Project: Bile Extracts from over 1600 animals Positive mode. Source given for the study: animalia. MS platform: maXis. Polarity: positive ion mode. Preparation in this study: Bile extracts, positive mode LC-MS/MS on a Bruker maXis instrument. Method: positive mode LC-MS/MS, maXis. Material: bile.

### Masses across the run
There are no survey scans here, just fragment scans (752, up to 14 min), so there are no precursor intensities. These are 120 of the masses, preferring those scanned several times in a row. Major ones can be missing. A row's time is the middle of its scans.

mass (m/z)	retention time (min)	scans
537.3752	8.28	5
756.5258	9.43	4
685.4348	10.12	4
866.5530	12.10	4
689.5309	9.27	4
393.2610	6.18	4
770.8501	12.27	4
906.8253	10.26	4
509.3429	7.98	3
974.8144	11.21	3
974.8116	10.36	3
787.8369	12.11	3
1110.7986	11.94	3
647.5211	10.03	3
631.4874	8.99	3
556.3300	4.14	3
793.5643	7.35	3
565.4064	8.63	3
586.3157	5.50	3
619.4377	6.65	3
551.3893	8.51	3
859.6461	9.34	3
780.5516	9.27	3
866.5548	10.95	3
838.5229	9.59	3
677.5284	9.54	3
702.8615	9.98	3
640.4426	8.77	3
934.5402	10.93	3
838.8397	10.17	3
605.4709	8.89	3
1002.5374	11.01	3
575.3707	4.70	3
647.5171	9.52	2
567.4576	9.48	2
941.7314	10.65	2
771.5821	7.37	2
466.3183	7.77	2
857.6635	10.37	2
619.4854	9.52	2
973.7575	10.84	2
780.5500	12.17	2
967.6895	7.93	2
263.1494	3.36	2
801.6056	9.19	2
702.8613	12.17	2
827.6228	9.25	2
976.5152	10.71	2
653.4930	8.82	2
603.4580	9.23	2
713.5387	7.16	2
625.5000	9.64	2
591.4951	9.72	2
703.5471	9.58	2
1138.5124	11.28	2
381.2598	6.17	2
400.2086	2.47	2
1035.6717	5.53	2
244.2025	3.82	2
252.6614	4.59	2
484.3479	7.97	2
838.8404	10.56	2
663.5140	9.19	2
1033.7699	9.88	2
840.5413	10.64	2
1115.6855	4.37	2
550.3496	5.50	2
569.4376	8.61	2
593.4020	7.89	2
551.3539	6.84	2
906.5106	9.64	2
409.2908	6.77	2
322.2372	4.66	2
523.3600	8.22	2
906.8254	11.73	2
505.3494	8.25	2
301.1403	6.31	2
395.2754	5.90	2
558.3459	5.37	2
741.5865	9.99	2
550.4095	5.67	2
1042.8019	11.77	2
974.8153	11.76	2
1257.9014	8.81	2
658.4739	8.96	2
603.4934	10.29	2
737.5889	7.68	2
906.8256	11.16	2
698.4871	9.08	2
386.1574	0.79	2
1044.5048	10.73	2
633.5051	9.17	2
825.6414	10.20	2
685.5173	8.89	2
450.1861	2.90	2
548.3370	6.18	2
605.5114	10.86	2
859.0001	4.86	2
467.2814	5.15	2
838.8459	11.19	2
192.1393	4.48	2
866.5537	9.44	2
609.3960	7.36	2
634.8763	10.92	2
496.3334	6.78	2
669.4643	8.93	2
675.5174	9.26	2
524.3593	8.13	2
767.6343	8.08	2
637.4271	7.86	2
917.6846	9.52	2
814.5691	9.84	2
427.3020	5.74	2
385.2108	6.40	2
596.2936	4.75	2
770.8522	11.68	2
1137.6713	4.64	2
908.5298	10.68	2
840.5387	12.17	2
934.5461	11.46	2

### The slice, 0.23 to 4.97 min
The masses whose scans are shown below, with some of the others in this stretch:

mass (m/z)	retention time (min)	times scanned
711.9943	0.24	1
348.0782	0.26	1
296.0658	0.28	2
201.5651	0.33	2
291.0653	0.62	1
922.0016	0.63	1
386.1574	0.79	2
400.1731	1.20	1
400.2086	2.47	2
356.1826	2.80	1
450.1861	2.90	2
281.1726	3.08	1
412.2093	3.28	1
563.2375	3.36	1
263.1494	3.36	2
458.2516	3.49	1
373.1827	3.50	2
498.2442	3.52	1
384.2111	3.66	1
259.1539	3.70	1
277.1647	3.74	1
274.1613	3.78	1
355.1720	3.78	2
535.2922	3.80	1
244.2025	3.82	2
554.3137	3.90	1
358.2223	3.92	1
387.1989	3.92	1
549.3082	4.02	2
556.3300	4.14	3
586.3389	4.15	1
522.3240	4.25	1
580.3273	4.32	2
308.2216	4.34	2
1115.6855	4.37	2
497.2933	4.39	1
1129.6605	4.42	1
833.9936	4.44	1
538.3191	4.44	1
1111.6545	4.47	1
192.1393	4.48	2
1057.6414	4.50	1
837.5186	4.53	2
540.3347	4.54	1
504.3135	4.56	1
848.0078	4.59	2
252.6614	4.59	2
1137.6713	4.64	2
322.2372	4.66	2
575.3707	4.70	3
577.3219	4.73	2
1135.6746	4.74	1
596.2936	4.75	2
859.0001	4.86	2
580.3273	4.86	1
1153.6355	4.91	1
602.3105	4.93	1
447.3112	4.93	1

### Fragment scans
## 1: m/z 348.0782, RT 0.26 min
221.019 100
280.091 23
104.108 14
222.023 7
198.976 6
Small ions: 104.108 C5H14NO+. Tentative formulas, best first: C10H24NO6P2S+ 0.24. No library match.

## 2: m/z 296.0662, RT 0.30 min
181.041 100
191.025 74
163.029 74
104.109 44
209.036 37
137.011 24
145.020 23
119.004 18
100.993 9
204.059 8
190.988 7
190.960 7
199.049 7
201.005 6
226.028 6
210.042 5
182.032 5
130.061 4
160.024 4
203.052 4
Likely Glycero-3-phosphocholine, C[N+](C)(C)CCOP(=O)([O-])OCC(O)CO (C8H20NO6P, [M+K]+). A better scan would help confirm this.
Peak formulas, by exact mass: 191.025 = C5H13KO3P+ loss of C3H7NO3 | 190.988 = C4H9KO4P+ loss of C4H11NO2
Candidates for C8H20NO6P [M+K]+, with the chance of each: Glycero-3-phosphocholine, C[N+](C)(C)CCOP(=O)([O-])OCC(O)CO, p=0.80 | something else, p=0.20

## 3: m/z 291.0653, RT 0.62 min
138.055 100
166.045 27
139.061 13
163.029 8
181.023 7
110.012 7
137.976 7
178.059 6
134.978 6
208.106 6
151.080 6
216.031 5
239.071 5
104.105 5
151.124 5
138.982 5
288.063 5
Small ions: 151.124 C9H15N2+. Tentative formulas, best first: C10H15N2O6S+ 0.10. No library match.

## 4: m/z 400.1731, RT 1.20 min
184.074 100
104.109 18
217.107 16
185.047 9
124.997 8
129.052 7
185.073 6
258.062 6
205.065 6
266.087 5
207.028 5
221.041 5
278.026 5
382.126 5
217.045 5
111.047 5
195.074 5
Tentative composition C15H31NO9P+. Likely class: Glycerophospholipids.
Peak formulas, by exact mass: 221.041 = C4H14O8P+ loss of C11H17NO | 217.107 = C10H17O5+ loss of C5H14NO4P | 217.045 = C5H14O7P+ loss of C10H17NO2 | 205.065 = C15H9O+

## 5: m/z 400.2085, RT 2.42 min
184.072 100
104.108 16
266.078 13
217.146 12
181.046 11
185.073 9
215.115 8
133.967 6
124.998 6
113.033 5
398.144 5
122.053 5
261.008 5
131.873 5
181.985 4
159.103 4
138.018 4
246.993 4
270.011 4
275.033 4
Tentatively the lipid LPC 8:0;O (C16H34NO8P, [M+H]+).
Peak formulas, by exact mass: 184.072 = C5H15NO4P+ | 181.985 = C3H5NO6P+ | 159.103 = C8H15O3+ | 138.018 = C6H4NO3+ | 124.998 = C2H6O4P+ | 104.108 = C5H14NO+

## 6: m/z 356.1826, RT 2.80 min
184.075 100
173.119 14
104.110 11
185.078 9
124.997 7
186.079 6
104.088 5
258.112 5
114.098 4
Tentatively the lipid LPC 6:0 (C14H30NO7P, [M+H]+). A better scan would help confirm this.
Peak formulas, by exact mass: 258.112 = C8H21NO6P+ loss of C6H10O

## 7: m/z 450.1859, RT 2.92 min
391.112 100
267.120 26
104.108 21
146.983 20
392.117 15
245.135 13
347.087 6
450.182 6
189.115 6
Probably LPC 9:1;O2, C17H34NO9P, as [M+Na]+.
Peak formulas, by exact mass: 450.182 = C17H34NNaO9P+ precursor | 391.112 = C14H25NaO9P+ loss of C3H9N | 347.087 = C12H21NaO8P+ loss of C5H13NO | 245.135 = C10H22NaO5+ | 104.108 = C5H14NO+

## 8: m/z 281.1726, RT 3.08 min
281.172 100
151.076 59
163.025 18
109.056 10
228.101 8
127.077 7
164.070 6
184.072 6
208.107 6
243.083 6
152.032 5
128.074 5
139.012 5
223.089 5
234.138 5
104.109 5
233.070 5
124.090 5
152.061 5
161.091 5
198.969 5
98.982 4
No confident formula. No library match.

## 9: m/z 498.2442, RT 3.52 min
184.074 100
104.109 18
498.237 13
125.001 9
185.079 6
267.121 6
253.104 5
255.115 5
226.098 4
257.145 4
Tentative composition C21H41NO10P+.
Peak formulas, by exact mass: 267.121 = C14H19O5+ | 253.104 = C13H17O5+ | 125.001 = C2H6O4P+
Candidates for C21H40NO10P [M+H]+, with the chance of each: CCCCCCC(=O)OC(COC(=O)CCCCC(=O)O)COP(=O)([O-])OCC[N+](C)(C)C (in silico), p=0.06 | CCCCCC(=O)OC(COC(=O)CCCCCC(=O)O)COP(=O)([O-])OCC[N+](C)(C)C (in silico), p=0.04 | something else, p=0.90

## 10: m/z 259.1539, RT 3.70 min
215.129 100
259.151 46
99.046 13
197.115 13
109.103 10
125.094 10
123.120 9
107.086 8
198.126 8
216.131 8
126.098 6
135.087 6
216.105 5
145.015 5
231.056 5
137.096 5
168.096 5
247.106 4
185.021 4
Small ions: 109.103 C8H13+, 107.086 C8H11+. Tentative formulas, best first: C13H23O5+ 0.20. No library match.

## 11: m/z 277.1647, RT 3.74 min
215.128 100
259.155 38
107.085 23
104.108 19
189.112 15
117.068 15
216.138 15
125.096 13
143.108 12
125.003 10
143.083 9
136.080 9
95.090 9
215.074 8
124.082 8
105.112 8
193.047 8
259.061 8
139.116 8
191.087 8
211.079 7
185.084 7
Precursor loses H2O to 259.155. Small ions: 107.085 C8H11+, 104.108 C5H14NO+. Commonly read as 104.108 (choline), though other structures fit. Tentative formulas, best first: C14H21N4O2+ 0.30. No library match.

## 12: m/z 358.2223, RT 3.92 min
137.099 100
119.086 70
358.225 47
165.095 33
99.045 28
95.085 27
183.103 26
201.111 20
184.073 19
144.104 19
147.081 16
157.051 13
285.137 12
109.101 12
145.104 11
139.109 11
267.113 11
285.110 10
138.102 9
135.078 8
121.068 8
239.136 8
Small ions: 119.086 C9H11+, 109.101 C8H13+, 99.045 C5H7O2+. No confident formula. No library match.

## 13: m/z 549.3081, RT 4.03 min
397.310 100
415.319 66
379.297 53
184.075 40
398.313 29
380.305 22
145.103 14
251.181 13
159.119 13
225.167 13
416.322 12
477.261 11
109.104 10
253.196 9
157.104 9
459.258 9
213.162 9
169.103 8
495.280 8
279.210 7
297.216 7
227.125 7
Formula only (level 4): C27H48O9S, [M+H]+.
Peak formulas, by exact mass: 495.280 = C27H43O6S+ loss of 3 H2O | 415.319 = C24H47O3S+ loss of C3H2O6 | 397.310 = C24H45O2S+ loss of C3H4O7 | 279.210 = C21H27+ | 253.196 = C19H25+ | 225.167 = C14H25S+ | 213.162 = C16H21+ | 169.103 = C10H17S+ | 159.119 = C9H19S+ | 157.104 = C9H17S+ | 145.103 = C8H17S+

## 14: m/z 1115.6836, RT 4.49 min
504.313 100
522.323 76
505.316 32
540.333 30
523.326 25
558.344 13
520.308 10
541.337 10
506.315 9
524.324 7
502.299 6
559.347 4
Ion formula C58H103N2O14S2+; adduct and structure open. Some main peaks are unassigned, so the spectrum may be mixed.

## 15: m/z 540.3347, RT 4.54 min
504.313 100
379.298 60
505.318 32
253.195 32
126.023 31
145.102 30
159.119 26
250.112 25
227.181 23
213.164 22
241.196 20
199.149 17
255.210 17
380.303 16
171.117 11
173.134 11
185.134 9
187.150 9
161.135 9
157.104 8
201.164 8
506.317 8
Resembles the [M+H-H2O]+ spectrum of Taurocholic acid (CC(CCC(=O)NCCS(=O)(=O)O)C1CCC2C3C(O)CC4CC(O)CCC4(C)C3CC(O)C12C, m/z 498.2884); the precursor differs by +C3H6. That gives C29H50NO6S+. Treat the relationship as a lead only.
Peak formulas, by exact mass: 504.313 = C29H46NO4S+ loss of 2 H2O | 379.298 = C27H39O+ | 255.210 = C19H27+ | 253.195 = C19H25+ | 250.112 = C10H20NO4S+ | 241.196 = C18H25+ | 213.164 = C16H21+ | 201.164 = C15H21+ | 199.149 = C15H19+ | 185.134 = C11H21S+ | 173.134 = C10H21S+ | 171.117 = C13H15+ | 161.135 = C9H21S+ | 159.119 = C9H19S+ | 157.104 = C9H17S+ | 145.102 = C11H13+ | 126.023 = C2H8NO3S+

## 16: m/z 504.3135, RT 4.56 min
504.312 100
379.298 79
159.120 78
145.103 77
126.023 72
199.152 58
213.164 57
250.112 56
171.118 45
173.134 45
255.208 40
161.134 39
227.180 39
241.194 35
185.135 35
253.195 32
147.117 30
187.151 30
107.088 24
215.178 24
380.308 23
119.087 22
Formula only (level 4): ion C29H46NO4S+; adduct uncertain.
Peak formulas, by exact mass: 504.312 = C29H46NO4S+ precursor | 379.298 = C27H39O+ loss of C2H7NO3S | 253.195 = C19H25+ | 250.112 = C10H20NO4S+ | 241.194 = C18H25+ | 227.180 = C17H23+ | 215.178 = C16H23+ | 213.164 = C16H21+ | 199.152 = C12H23S+ | 187.151 = C11H23S+ | 185.135 = C11H21S+ | 173.134 = C13H17+ | 171.118 = C13H15+ | 161.134 = C9H21S+ | 159.120 = C9H19S+ | 147.117 = C11H15+ | 145.103 = C8H17S+ | 126.023 = C2H8NO3S+

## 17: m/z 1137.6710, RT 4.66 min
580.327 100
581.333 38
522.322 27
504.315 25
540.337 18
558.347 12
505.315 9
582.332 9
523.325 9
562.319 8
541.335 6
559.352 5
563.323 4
Tentative composition C58H102N2NaO14S2+. Some main peaks are unassigned, so the spectrum may be mixed.

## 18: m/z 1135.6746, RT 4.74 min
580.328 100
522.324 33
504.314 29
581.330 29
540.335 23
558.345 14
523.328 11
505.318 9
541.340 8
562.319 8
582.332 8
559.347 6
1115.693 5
Tentative composition C60H99N2O18+. Another ion of the same compound would help confirm this. Some main peaks are unassigned, so the spectrum may be mixed.

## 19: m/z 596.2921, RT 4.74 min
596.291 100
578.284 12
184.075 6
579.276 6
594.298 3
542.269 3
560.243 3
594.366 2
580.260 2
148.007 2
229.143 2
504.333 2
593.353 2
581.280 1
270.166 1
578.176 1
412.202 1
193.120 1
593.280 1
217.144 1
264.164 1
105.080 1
Precursor loses H2O to 578.284. No confident formula. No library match.

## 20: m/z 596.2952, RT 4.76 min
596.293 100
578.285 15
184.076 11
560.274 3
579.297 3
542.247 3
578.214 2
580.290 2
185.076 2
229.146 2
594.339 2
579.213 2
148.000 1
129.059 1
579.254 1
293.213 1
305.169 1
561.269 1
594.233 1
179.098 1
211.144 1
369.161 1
Precursor ion composition C31H37F3N7O2+; no structure assigned.
Peak formulas, by exact mass: 596.293 = C31H37F3N7O2+ precursor | 578.285 = C31H35F3N7O+ loss of H2O | 560.274 = C31H33F3N7+ loss of 2 H2O | 542.247 = C27H31F3N7O2+ loss of C4H6 | 211.144 = C11H19N2O2+

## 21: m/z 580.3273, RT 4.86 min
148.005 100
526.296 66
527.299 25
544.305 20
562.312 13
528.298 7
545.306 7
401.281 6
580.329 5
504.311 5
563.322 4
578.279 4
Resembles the [M+Na]+ spectrum of (((3a,7a,14a)-3,7,14-trihydroxy-24-oxocholan-24-yl)amino)ethanesulfonic acid (CC(CCC(=O)NCCS(=O)(=O)O)C1CCC2(O)C3C(O)CC4CC(O)CCC4(C)C3CCC12C, m/z 538.2809); the precursor differs by +C3H6. Ion C29H51NNaO7S+, neutral C29H51NO7S. The formula is firmer than the structure.
Peak formulas, by exact mass: 580.329 = C29H51NNaO7S+ precursor | 562.312 = C29H49NNaO6S+ loss of H2O | 148.005 = C4H6NO3S+

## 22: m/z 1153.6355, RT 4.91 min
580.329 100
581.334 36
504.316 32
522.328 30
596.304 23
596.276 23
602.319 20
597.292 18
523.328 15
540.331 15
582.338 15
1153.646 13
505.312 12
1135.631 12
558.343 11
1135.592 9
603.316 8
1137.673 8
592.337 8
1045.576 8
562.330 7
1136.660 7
Appears at about the same time as scan 21, and the two masses fit one molecule, C29H51NO7S, as [M+Na]+ there and [2M+K]+ here. That would make the ion C58H102KN2O14S2+.

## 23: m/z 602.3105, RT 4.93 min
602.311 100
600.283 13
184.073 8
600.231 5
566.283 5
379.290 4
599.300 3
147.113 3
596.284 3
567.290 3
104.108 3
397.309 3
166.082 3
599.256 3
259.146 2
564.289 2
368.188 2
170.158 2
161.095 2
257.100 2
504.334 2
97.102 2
Comes out with scan 21, and together they fit one molecule, C29H51NO7S, as [M+Na]+ there and [M+2Na-H]+ here. Without that clue: Precursor loses H3PO4 to 504.334. Small ions: 104.108 C5H14NO+, 97.102 C7H13+. Commonly read as 104.108 (choline), though other structures fit. No confident formula. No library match.

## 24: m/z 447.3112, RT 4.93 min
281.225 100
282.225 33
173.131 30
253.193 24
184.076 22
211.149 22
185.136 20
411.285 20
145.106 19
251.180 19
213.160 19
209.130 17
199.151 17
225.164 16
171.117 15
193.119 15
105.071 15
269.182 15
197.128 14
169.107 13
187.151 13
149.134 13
Ion formula C27H43O5+; adduct and structure open. A better scan would help confirm this.

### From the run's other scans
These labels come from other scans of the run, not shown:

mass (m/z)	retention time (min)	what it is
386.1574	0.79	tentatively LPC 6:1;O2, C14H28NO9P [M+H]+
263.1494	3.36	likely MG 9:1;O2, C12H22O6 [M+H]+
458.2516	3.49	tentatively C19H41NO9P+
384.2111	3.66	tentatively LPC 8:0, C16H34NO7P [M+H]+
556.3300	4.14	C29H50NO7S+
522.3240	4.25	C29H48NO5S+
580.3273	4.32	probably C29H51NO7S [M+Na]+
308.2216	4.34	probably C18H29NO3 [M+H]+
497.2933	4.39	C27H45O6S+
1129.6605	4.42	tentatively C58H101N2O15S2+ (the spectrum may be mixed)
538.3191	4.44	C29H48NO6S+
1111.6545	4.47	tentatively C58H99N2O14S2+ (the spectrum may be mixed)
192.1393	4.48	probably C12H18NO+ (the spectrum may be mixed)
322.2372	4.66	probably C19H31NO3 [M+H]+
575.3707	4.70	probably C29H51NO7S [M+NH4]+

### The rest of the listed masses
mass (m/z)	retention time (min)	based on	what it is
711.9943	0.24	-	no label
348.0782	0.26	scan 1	no label
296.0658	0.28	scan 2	likely Glycero-3-phosphocholine, C8H20NO6P [M+K]+
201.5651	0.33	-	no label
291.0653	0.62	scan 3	no label
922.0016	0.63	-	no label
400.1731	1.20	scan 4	tentatively C15H31NO9P+
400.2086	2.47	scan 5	tentatively LPC 8:0;O, C16H34NO8P [M+H]+
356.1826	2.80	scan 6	tentatively LPC 6:0, C14H30NO7P [M+H]+
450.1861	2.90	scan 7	likely LPC 9:1;O2, C17H34NO9P [M+Na]+
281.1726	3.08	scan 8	no label
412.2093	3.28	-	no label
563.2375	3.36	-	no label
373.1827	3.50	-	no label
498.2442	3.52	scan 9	tentatively C21H41NO10P+
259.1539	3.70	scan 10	no label
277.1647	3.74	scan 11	no label
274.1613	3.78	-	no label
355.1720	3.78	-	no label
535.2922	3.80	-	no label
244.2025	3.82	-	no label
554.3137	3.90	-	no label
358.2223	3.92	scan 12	no label
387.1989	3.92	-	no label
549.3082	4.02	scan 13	probably C27H48O9S [M+H]+
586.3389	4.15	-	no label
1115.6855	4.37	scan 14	probably C58H103N2O14S2+ (the spectrum may be mixed)
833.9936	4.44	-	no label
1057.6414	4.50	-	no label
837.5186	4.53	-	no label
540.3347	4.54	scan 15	C29H50NO6S+
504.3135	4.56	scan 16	C29H46NO4S+
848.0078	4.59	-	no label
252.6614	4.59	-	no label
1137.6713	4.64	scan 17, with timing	probably [2M+Na]+ of the molecule that gives 575.3707 (C29H51NO7S)
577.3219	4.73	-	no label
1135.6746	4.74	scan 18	tentatively C60H99N2O18+ (the spectrum may be mixed)
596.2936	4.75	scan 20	C31H37F3N7O2+
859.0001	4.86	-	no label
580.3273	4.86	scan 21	probably C29H51NO7S [M+Na]+
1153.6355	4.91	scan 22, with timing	probably [2M+K]+ of the molecule that gives 580.3273 (C29H51NO7S)
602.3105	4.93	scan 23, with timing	probably [M+2Na-H]+ of the molecule that gives 580.3273 (C29H51NO7S)
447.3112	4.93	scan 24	probably C27H43O5+

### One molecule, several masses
- At 4.70 min, 2 masses probably come from one molecule, C29H51NO7S: 575.3707 [M+NH4]+ and 1137.6713 [2M+Na]+.
- At 4.86 min, 3 masses probably come from one molecule, C29H51NO7S: 580.3273 [M+Na]+, 602.3105 [M+2Na-H]+ and 1153.6355 [2M+K]+.